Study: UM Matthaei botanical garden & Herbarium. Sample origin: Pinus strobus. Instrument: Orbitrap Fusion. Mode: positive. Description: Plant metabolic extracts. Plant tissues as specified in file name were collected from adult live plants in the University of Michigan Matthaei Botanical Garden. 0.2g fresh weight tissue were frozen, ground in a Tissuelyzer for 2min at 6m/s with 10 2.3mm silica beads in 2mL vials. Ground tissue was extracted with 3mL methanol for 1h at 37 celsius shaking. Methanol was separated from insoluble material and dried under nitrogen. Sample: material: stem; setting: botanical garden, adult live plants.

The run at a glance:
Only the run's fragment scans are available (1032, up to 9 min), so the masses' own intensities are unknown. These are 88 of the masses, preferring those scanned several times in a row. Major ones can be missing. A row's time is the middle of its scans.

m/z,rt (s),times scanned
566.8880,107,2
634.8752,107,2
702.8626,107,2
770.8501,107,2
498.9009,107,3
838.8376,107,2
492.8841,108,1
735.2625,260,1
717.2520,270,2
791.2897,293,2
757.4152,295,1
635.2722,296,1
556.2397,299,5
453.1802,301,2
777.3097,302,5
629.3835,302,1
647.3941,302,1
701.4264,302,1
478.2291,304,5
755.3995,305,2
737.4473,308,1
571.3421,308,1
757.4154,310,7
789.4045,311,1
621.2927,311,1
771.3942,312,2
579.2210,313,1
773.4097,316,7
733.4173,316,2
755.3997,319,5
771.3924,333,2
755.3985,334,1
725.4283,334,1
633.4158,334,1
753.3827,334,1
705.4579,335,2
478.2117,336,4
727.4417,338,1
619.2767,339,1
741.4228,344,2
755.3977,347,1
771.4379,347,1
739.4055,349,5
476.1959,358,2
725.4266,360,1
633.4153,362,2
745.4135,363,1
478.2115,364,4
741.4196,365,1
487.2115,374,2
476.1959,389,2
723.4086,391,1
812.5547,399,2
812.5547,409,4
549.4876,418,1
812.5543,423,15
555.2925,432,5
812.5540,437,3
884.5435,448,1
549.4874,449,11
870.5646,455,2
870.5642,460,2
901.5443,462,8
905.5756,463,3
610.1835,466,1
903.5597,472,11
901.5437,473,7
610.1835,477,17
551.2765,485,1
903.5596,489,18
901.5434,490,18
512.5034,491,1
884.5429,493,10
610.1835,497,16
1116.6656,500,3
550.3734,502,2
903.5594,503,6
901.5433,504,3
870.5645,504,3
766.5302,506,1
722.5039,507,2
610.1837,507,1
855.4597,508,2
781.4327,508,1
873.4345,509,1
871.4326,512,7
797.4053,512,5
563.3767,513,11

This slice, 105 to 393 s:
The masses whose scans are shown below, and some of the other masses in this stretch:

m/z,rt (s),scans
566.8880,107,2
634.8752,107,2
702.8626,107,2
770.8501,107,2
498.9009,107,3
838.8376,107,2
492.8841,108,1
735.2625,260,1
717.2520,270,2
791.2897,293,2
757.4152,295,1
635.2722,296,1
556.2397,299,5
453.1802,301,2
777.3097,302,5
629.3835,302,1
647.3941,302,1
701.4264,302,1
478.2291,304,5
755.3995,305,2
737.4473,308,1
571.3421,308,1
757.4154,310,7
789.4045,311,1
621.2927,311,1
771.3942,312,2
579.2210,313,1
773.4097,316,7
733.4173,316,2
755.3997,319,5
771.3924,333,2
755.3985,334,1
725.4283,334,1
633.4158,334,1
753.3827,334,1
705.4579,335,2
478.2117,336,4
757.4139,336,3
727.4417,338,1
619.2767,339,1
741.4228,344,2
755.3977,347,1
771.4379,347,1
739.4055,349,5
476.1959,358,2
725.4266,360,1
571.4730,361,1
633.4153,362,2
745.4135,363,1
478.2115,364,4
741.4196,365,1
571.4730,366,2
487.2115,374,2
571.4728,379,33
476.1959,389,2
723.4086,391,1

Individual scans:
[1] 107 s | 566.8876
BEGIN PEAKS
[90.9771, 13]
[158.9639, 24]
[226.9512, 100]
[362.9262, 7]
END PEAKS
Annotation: Reads as salt cluster ion.

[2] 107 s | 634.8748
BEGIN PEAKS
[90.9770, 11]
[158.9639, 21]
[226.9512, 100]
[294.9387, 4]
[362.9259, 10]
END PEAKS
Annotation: Reads as salt cluster ion.

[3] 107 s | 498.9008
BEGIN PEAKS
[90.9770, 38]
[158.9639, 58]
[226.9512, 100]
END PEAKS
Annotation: Reads as salt cluster ion.

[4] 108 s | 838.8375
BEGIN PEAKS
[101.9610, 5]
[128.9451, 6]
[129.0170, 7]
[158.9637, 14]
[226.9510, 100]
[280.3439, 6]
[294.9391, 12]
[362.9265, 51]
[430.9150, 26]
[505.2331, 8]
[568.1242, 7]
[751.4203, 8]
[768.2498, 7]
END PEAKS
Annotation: Reads as salt cluster ion.

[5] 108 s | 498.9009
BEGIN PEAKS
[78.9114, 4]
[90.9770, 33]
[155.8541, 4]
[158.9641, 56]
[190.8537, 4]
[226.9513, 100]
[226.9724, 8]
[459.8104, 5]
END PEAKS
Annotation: Reads as salt cluster ion.

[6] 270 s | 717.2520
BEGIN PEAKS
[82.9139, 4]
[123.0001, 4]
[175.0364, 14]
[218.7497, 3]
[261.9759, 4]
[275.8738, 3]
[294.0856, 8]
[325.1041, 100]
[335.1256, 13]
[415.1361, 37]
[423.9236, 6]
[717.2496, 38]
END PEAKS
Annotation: Candidate ion formulas, none certain: C37H42NaO13+, score 0.42; C32H46O16P+, score 0.34. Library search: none.

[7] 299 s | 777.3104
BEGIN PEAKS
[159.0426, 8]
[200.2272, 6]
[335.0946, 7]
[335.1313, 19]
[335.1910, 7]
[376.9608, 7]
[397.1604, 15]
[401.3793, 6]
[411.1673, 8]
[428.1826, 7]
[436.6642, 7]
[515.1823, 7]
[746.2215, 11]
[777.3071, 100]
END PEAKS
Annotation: C40H50NaO14+; most likely C40H50O14 as [M+Na]+. No structure assigned. A better scan would help confirm this.
Chance of each structure for C40H50O14 [M+Na]+: COc1cc(C(O)C(CO)Oc2ccc(CC(CO)C(CO)Cc3ccc(OC(CO)C(O)c4ccc(O)c(OC)c4)c(OC)c3)cc2OC)ccc1O: 0.32; none of these: 0.68
Assigned peaks: 159.0426 C8H8NaO2+; 335.0946 C11H20NaO10+; 335.1313 C12H24NaO9+; 397.1604 C30H21O+; 411.1673 C20H27O9+; 777.3071 precursor

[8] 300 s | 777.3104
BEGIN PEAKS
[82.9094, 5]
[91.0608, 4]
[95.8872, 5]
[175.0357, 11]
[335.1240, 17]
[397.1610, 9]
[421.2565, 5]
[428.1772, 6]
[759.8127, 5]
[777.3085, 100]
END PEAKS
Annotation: C40H50NaO14+; most likely C40H50O14 as [M+Na]+. No structure assigned. A better scan would help confirm this.
Chance of each structure for C40H50O14 [M+Na]+: COc1cc(C(O)C(CO)Oc2ccc(CC(CO)C(CO)Cc3ccc(OC(CO)C(O)c4ccc(O)c(OC)c4)c(OC)c3)cc2OC)ccc1O: 0.32; none of these: 0.68
Assigned peaks: 335.1240 C19H20NaO4+; 421.2565 C22H38NaO6+; 777.3085 precursor

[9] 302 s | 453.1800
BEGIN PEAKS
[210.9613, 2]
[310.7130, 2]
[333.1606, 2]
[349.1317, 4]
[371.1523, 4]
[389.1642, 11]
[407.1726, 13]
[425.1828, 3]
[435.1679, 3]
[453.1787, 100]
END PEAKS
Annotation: C20H29N4O6S+; most likely C20H28N4O6S as [M+H]+. No structure assigned. A better scan would help confirm this.
Chance of each structure for C20H28N4O6S [M+H]+: CSCCC(NC(C)=O)C(=O)NC(CC(N)=O)C(=O)NC(Cc1ccccc1)C(=O)O (in silico): 0.19; none of these: 0.81
Assigned peaks: 389.1642 C19H25N4O3S+ loss of CH2O2 + H2O; 435.1679 C20H27N4O5S+ loss of H2O; 453.1787 precursor

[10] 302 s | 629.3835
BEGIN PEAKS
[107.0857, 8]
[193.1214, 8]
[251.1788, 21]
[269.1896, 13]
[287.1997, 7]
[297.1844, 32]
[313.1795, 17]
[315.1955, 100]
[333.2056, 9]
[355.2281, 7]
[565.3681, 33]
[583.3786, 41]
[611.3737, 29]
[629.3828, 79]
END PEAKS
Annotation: Composition C40H53O6+; not identified further.
Assigned peaks: 107.0857 C8H11+; 251.1788 C19H23+; 269.1896 C19H25O+; 287.1997 C19H27O2+; 297.1844 C20H25O2+; 313.1795 C20H25O3+; 315.1955 C20H27O3+; 333.2056 C20H29O4+; 355.2281 C23H31O3+; 565.3681 C39H49O3+ loss of CH2O2 + H2O; 583.3786 C39H51O4+ loss of CH2O2; 611.3737 C40H51O5+ loss of H2O; 629.3828 precursor

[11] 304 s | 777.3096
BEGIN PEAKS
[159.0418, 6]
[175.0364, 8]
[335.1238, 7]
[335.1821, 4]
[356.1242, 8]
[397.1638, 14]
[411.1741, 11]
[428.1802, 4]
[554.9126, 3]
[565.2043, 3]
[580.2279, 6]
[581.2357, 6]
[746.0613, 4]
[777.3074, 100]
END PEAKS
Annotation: C40H50NaO14+; most likely C40H50O14 as [M+Na]+. No structure assigned.
Chance of each structure for C40H50O14 [M+Na]+: COc1cc(C(O)C(CO)Oc2ccc(CC(CO)C(CO)Cc3ccc(OC(CO)C(O)c4ccc(O)c(OC)c4)c(OC)c3)cc2OC)ccc1O: 0.45; COc1cc(C(O)C(CO)Oc2c(OC)cc(C(C)C(C)c3cc(OC)c(OC(CO)C(O)c4ccc(O)c(OC)c4)c(OC)c3)cc2OC)ccc1O (in silico): 0.03; none of these: 0.52
Assigned peaks: 159.0418 C8H8NaO2+; 175.0364 C8H8NaO3+; 335.1821 C17H28NaO5+; 428.1802 C22H29NaO7+•; 565.2043 C29H34NaO10+; 777.3074 precursor

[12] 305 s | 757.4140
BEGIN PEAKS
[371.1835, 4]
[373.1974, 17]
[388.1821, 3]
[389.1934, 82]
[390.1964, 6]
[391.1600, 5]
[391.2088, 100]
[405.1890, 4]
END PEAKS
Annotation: Candidate ion formulas, none certain: C35H66O15P+, score 0.25; C40H62NaO12+, score 0.17. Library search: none.

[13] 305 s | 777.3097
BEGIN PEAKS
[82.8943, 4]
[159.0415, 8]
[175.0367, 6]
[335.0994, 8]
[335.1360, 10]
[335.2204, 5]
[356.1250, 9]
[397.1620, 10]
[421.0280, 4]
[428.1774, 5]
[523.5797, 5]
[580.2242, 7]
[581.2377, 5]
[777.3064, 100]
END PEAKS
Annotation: C40H50NaO14+; most likely C40H50O14 as [M+Na]+. No structure assigned.
Chance of each structure for C40H50O14 [M+Na]+: COc1cc(C(O)C(CO)Oc2ccc(CC(CO)C(CO)Cc3ccc(OC(CO)C(O)c4ccc(O)c(OC)c4)c(OC)c3)cc2OC)ccc1O: 0.45; COc1cc(C(O)C(CO)Oc2c(OC)cc(C(C)C(C)c3cc(OC)c(OC(CO)C(O)c4ccc(O)c(OC)c4)c(OC)c3)cc2OC)ccc1O (in silico): 0.03; none of these: 0.52
Assigned peaks: 159.0415 C8H8NaO2+; 175.0367 C8H8NaO3+; 397.1620 C21H26NaO6+; 777.3064 precursor

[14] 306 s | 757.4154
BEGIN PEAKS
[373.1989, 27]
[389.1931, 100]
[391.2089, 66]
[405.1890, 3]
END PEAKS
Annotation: Best ion formula, uncertain: C39H63O14+. What was isolated is the M+2 isotope of that ion.

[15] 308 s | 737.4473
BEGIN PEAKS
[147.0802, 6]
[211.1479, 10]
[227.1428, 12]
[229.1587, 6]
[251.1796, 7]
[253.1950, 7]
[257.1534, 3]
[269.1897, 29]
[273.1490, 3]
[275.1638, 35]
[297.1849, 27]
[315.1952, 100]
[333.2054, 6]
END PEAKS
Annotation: Composition C40H65O12+; not identified further. Class: Prenol lipids.
Assigned peaks: 147.0802 C10H11O+; 211.1479 C16H19+; 227.1428 C16H19O+; 229.1587 C16H21O+; 251.1796 C19H23+; 253.1950 C19H25+; 269.1897 C19H25O+; 275.1638 C17H23O3+; 297.1849 C20H25O2+; 315.1952 C20H27O3+; 333.2054 C20H29O4+

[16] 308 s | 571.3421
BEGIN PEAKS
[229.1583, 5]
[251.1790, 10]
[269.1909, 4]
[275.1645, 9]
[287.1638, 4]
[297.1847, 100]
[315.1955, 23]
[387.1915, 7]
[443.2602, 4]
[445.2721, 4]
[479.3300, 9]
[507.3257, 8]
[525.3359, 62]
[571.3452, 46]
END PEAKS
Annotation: Best ion formula, uncertain: C37H47O5+.
Assigned peaks: 229.1583 C16H21O+; 251.1790 C19H23+; 269.1909 C19H25O+; 275.1645 C17H23O3+; 287.1638 C18H23O3+; 297.1847 C20H25O2+; 315.1955 C20H27O3+; 445.2721 C30H37O3+; 479.3300 C35H43O+ loss of C2H4O4; 507.3257 C36H43O2+ loss of CH2O2 + H2O; 525.3359 C36H45O3+ loss of CH2O2; 571.3452 precursor

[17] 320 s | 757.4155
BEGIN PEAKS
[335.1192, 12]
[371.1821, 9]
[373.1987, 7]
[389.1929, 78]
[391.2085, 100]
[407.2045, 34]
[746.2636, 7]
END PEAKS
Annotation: Candidate ion formulas, none certain: C40H62NaO12+, score 0.16. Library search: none.

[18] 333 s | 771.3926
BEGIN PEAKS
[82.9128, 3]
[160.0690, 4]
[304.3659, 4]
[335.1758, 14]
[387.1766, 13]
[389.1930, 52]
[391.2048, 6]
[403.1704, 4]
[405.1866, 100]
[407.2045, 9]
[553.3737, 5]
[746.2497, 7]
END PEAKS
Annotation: Best ion formula, uncertain: C40H60NaO13+. Another ion of the same compound would help confirm this.
Assigned peaks: 389.1930 C20H30NaO6+; 405.1866 C29H25O2+; 407.2045 C20H32NaO7+

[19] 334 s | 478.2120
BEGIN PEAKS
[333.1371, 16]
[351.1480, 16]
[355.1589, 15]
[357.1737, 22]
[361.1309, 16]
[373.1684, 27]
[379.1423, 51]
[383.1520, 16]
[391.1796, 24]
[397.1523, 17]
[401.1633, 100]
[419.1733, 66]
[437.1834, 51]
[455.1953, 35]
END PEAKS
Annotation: Candidate ion formulas, none certain: C21H36NO9S+, score 0.09. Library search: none.

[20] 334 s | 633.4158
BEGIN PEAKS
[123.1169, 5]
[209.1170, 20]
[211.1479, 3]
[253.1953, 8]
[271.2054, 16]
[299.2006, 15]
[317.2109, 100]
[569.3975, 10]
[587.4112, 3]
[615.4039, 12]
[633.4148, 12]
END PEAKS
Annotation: Composition C40H57O6+; not identified further.
Assigned peaks: 123.1169 C9H15+; 209.1170 C12H17O3+; 253.1953 C19H25+; 271.2054 C19H27O+; 299.2006 C20H27O2+; 317.2109 C20H29O3+; 569.3975 C39H53O3+ loss of CH2O2 + H2O; 615.4039 C40H55O5+ loss of H2O; 633.4148 precursor

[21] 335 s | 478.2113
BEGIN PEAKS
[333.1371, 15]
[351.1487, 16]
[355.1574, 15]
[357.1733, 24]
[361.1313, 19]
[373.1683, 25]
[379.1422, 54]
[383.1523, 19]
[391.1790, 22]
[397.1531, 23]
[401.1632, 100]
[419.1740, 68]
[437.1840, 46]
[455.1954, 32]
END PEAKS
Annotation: Candidate ion formulas, none certain: C21H36NO9S+, score 0.22; C21H38NO7P2+, score 0.17. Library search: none.

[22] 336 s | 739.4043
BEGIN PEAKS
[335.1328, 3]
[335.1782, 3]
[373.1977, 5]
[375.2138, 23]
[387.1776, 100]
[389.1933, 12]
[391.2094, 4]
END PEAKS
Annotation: Candidate ion formulas, none certain: C35H64O14P+, score 0.20. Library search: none.

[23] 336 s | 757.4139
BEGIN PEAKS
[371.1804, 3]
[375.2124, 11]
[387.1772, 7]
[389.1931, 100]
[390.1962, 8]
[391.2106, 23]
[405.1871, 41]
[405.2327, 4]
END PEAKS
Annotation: Candidate ion formulas, none certain: C35H66O15P+, score 0.26. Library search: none.

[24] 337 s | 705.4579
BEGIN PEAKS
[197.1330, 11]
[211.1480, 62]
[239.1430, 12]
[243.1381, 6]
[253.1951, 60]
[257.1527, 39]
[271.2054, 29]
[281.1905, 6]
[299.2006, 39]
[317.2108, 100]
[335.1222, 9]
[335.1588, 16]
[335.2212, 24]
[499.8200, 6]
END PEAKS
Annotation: Composition C40H65O10+; not identified further. Class: Prenol lipids.
Chance of each structure for C20H32O5 [2M+H]+: CC(C)C1(O)C=C2C(O)CC3C(C)(C(=O)O)CCCC3(C)C2CC1O: 0.26; none of these: 0.74
Assigned peaks: 197.1330 C15H17+; 211.1480 C16H19+; 239.1430 C17H19O+; 243.1381 C16H19O2+; 253.1951 C19H25+; 257.1527 C17H21O2+; 271.2054 C19H27O+; 281.1905 C20H25O+; 299.2006 C20H27O2+; 317.2108 C20H29O3+; 335.2212 C20H31O4+

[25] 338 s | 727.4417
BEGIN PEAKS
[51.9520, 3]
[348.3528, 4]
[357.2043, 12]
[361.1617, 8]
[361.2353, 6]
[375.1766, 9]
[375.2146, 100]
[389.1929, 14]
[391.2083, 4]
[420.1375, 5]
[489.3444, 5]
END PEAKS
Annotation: Best ion formula, uncertain: C40H64NaO10+. Another ion of the same compound would help confirm this.
Assigned peaks: 357.2043 C20H30NaO4+; 361.1617 C18H26NaO6+; 361.2353 C20H34NaO4+; 375.2146 C20H32NaO5+; 389.1929 C20H30NaO6+; 391.2083 C20H32NaO6+; 489.3444 C26H49O8+

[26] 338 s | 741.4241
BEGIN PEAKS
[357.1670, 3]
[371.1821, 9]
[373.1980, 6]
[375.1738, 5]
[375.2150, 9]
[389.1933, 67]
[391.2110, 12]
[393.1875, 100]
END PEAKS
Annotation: Candidate ion formulas, none certain: C33H66NaO16+, score 0.13. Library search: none.

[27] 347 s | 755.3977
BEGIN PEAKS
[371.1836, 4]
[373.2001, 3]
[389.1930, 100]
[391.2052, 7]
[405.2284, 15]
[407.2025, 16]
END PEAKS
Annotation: Best ion formula, uncertain: C40H60NaO12+. Another ion of the same compound would help confirm this.
Assigned peaks: 389.1930 C20H30NaO6+; 405.2284 C23H33O6+

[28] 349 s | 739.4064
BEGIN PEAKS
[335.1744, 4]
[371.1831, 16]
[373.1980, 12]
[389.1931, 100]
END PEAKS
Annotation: Best ion formula, uncertain: C33H64NaO16+. Another ion of the same compound would help confirm this.

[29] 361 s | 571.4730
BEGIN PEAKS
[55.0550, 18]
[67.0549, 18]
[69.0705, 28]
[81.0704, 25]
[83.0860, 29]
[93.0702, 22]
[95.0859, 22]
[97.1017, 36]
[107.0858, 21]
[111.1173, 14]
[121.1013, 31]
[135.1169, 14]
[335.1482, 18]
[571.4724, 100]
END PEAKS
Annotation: Best ion formula, uncertain: C37H63O4+.
Assigned peaks: 55.0550 C4H7+; 67.0549 C5H7+; 69.0705 C5H9+; 81.0704 C6H9+; 83.0860 C6H11+; 93.0702 C7H9+; 95.0859 C7H11+; 97.1017 C7H13+; 107.0858 C8H11+; 111.1173 C8H15+; 121.1013 C9H13+; 135.1169 C10H15+; 571.4724 precursor

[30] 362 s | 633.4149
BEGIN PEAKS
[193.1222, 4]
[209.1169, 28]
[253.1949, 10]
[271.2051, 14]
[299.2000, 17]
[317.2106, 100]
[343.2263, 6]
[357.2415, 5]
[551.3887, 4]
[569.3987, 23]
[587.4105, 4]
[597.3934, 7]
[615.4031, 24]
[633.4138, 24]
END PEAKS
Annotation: Composition C40H57O6+; not identified further.
Assigned peaks: 193.1222 C12H17O2+; 209.1169 C12H17O3+; 253.1949 C19H25+; 271.2051 C19H27O+; 299.2000 C20H27O2+; 317.2106 C20H29O3+; 343.2263 C22H31O3+; 357.2415 C23H33O3+; 551.3887 C39H51O2+; 569.3987 C39H53O3+ loss of CH2O2 + H2O; 587.4105 C39H55O4+ loss of CH2O2; 597.3934 C40H53O4+ loss of 2 H2O; 615.4031 C40H55O5+ loss of H2O; 633.4138 precursor

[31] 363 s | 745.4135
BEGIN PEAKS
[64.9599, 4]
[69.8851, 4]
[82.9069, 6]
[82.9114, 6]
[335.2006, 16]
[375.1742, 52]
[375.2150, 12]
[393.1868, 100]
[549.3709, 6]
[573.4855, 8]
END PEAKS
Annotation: Candidate ion formulas, none certain: C39H62NaO12+, score 0.29. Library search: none.

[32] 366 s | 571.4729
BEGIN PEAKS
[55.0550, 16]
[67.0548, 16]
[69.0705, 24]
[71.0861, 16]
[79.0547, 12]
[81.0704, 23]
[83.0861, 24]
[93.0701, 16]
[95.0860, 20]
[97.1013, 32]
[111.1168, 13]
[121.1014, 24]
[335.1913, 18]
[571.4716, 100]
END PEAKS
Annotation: Best ion formula, uncertain: C37H63O4+.
Assigned peaks: 55.0550 C4H7+; 67.0548 C5H7+; 69.0705 C5H9+; 71.0861 C5H11+; 79.0547 C6H7+; 81.0704 C6H9+; 83.0861 C6H11+; 93.0701 C7H9+; 95.0860 C7H11+; 97.1013 C7H13+; 111.1168 C8H15+; 121.1014 C9H13+; 571.4716 precursor

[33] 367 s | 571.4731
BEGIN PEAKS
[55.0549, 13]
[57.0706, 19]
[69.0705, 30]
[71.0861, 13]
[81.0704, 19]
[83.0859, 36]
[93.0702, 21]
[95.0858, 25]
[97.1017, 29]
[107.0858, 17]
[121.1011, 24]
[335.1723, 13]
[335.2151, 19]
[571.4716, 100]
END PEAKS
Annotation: Best ion formula, uncertain: C37H63O4+.
Assigned peaks: 55.0549 C4H7+; 57.0706 C4H9+; 69.0705 C5H9+; 71.0861 C5H11+; 81.0704 C6H9+; 83.0859 C6H11+; 93.0702 C7H9+; 95.0858 C7H11+; 97.1017 C7H13+; 107.0858 C8H11+; 121.1011 C9H13+; 571.4716 precursor

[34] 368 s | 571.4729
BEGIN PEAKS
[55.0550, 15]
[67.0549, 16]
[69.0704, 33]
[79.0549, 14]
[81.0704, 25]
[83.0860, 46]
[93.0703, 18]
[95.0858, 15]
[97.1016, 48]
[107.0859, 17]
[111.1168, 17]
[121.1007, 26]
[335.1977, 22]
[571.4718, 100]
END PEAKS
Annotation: Best ion formula, uncertain: C37H63O4+.
Assigned peaks: 55.0550 C4H7+; 67.0549 C5H7+; 69.0704 C5H9+; 79.0549 C6H7+; 81.0704 C6H9+; 83.0860 C6H11+; 93.0703 C7H9+; 95.0858 C7H11+; 97.1016 C7H13+; 107.0859 C8H11+; 111.1168 C8H15+; 121.1007 C9H13+; 571.4718 precursor

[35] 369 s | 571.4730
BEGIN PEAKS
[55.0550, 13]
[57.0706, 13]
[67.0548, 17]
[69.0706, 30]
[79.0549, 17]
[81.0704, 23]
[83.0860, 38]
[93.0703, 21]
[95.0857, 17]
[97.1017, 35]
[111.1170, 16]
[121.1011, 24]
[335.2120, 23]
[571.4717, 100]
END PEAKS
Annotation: Best ion formula, uncertain: C37H63O4+.
Assigned peaks: 55.0550 C4H7+; 57.0706 C4H9+; 67.0548 C5H7+; 69.0706 C5H9+; 79.0549 C6H7+; 81.0704 C6H9+; 83.0860 C6H11+; 93.0703 C7H9+; 95.0857 C7H11+; 97.1017 C7H13+; 111.1170 C8H15+; 121.1011 C9H13+; 571.4717 precursor

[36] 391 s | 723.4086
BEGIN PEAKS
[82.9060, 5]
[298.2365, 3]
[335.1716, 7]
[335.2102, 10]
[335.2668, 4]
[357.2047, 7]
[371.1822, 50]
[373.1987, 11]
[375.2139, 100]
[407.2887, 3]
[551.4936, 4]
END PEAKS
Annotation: Best ion formula, uncertain: C40H60NaO10+.
Assigned peaks: 335.1716 C15H27O8+; 371.1822 C20H28NaO5+; 373.1987 C20H30NaO5+; 375.2139 C20H32NaO5+

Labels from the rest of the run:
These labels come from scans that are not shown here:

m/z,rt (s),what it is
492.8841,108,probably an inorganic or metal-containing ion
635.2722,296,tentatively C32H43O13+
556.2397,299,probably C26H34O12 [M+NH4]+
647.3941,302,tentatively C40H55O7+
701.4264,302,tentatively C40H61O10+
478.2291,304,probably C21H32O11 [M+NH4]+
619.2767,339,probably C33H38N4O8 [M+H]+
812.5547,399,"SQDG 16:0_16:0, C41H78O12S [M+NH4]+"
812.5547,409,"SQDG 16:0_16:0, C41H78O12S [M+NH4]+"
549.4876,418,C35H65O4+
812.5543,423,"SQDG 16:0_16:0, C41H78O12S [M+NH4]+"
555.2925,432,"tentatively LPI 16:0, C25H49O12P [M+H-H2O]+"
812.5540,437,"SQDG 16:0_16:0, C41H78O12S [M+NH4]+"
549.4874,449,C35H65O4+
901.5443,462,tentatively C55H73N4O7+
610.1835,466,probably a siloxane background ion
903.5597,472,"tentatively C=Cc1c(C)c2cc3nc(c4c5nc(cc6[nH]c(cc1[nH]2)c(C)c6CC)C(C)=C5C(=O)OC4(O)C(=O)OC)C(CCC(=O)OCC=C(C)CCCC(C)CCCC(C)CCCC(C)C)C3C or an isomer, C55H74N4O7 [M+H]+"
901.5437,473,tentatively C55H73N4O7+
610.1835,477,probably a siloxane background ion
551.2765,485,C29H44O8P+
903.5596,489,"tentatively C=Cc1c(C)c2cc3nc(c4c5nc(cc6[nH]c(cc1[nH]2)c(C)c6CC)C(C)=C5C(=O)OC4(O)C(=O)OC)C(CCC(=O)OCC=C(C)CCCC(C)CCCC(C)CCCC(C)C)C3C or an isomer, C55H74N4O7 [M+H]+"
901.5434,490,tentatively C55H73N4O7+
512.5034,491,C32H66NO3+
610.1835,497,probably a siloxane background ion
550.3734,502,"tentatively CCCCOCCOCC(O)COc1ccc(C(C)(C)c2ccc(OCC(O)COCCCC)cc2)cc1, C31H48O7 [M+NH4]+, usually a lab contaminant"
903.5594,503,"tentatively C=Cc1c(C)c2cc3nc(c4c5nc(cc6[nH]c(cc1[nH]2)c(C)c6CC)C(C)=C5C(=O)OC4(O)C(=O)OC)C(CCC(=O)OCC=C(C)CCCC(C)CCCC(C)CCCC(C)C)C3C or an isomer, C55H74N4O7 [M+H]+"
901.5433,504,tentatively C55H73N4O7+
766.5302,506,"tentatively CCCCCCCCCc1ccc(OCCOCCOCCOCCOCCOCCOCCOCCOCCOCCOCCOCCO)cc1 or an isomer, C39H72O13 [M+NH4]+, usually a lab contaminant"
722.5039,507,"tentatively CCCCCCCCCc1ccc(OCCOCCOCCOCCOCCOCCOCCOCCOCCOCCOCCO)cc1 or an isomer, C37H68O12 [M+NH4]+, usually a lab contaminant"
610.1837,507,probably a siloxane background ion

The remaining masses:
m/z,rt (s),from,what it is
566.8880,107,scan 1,probably a salt cluster ion
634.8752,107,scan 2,probably a salt cluster ion
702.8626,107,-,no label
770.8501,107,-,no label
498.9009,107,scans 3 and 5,probably a salt cluster ion
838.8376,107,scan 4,probably a salt cluster ion
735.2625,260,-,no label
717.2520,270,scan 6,no label
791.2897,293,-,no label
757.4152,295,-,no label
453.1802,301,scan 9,probably C20H28N4O6S [M+H]+
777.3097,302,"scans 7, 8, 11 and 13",probably C40H50O14 [M+Na]+
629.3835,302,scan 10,C40H53O6+
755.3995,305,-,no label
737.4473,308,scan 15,C40H65O12+
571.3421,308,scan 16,tentatively C37H47O5+
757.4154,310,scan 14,perhaps an isotope peak of C39H63O14+
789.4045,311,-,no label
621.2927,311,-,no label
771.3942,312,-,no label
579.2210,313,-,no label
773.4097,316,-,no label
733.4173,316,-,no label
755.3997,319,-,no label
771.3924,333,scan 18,tentatively C40H60NaO13+
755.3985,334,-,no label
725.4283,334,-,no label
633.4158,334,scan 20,C40H57O6+
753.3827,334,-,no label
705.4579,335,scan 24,C40H65O10+
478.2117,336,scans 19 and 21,no label
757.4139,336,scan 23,no label
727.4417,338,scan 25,tentatively C40H64NaO10+
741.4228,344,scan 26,no label
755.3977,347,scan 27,tentatively C40H60NaO12+
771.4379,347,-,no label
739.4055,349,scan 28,tentatively C33H64NaO16+
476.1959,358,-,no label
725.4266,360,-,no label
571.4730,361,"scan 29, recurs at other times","tentatively C37H63O4+ (perhaps background, or a peak's tail)"
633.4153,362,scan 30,C40H57O6+
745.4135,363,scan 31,no label
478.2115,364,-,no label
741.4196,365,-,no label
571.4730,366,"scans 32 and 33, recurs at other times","tentatively C37H63O4+ (perhaps background, or a peak's tail)"
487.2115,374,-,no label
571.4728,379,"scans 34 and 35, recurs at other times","tentatively C37H63O4+ (perhaps background, or a peak's tail)"
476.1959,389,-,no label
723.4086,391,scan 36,tentatively C40H60NaO10+
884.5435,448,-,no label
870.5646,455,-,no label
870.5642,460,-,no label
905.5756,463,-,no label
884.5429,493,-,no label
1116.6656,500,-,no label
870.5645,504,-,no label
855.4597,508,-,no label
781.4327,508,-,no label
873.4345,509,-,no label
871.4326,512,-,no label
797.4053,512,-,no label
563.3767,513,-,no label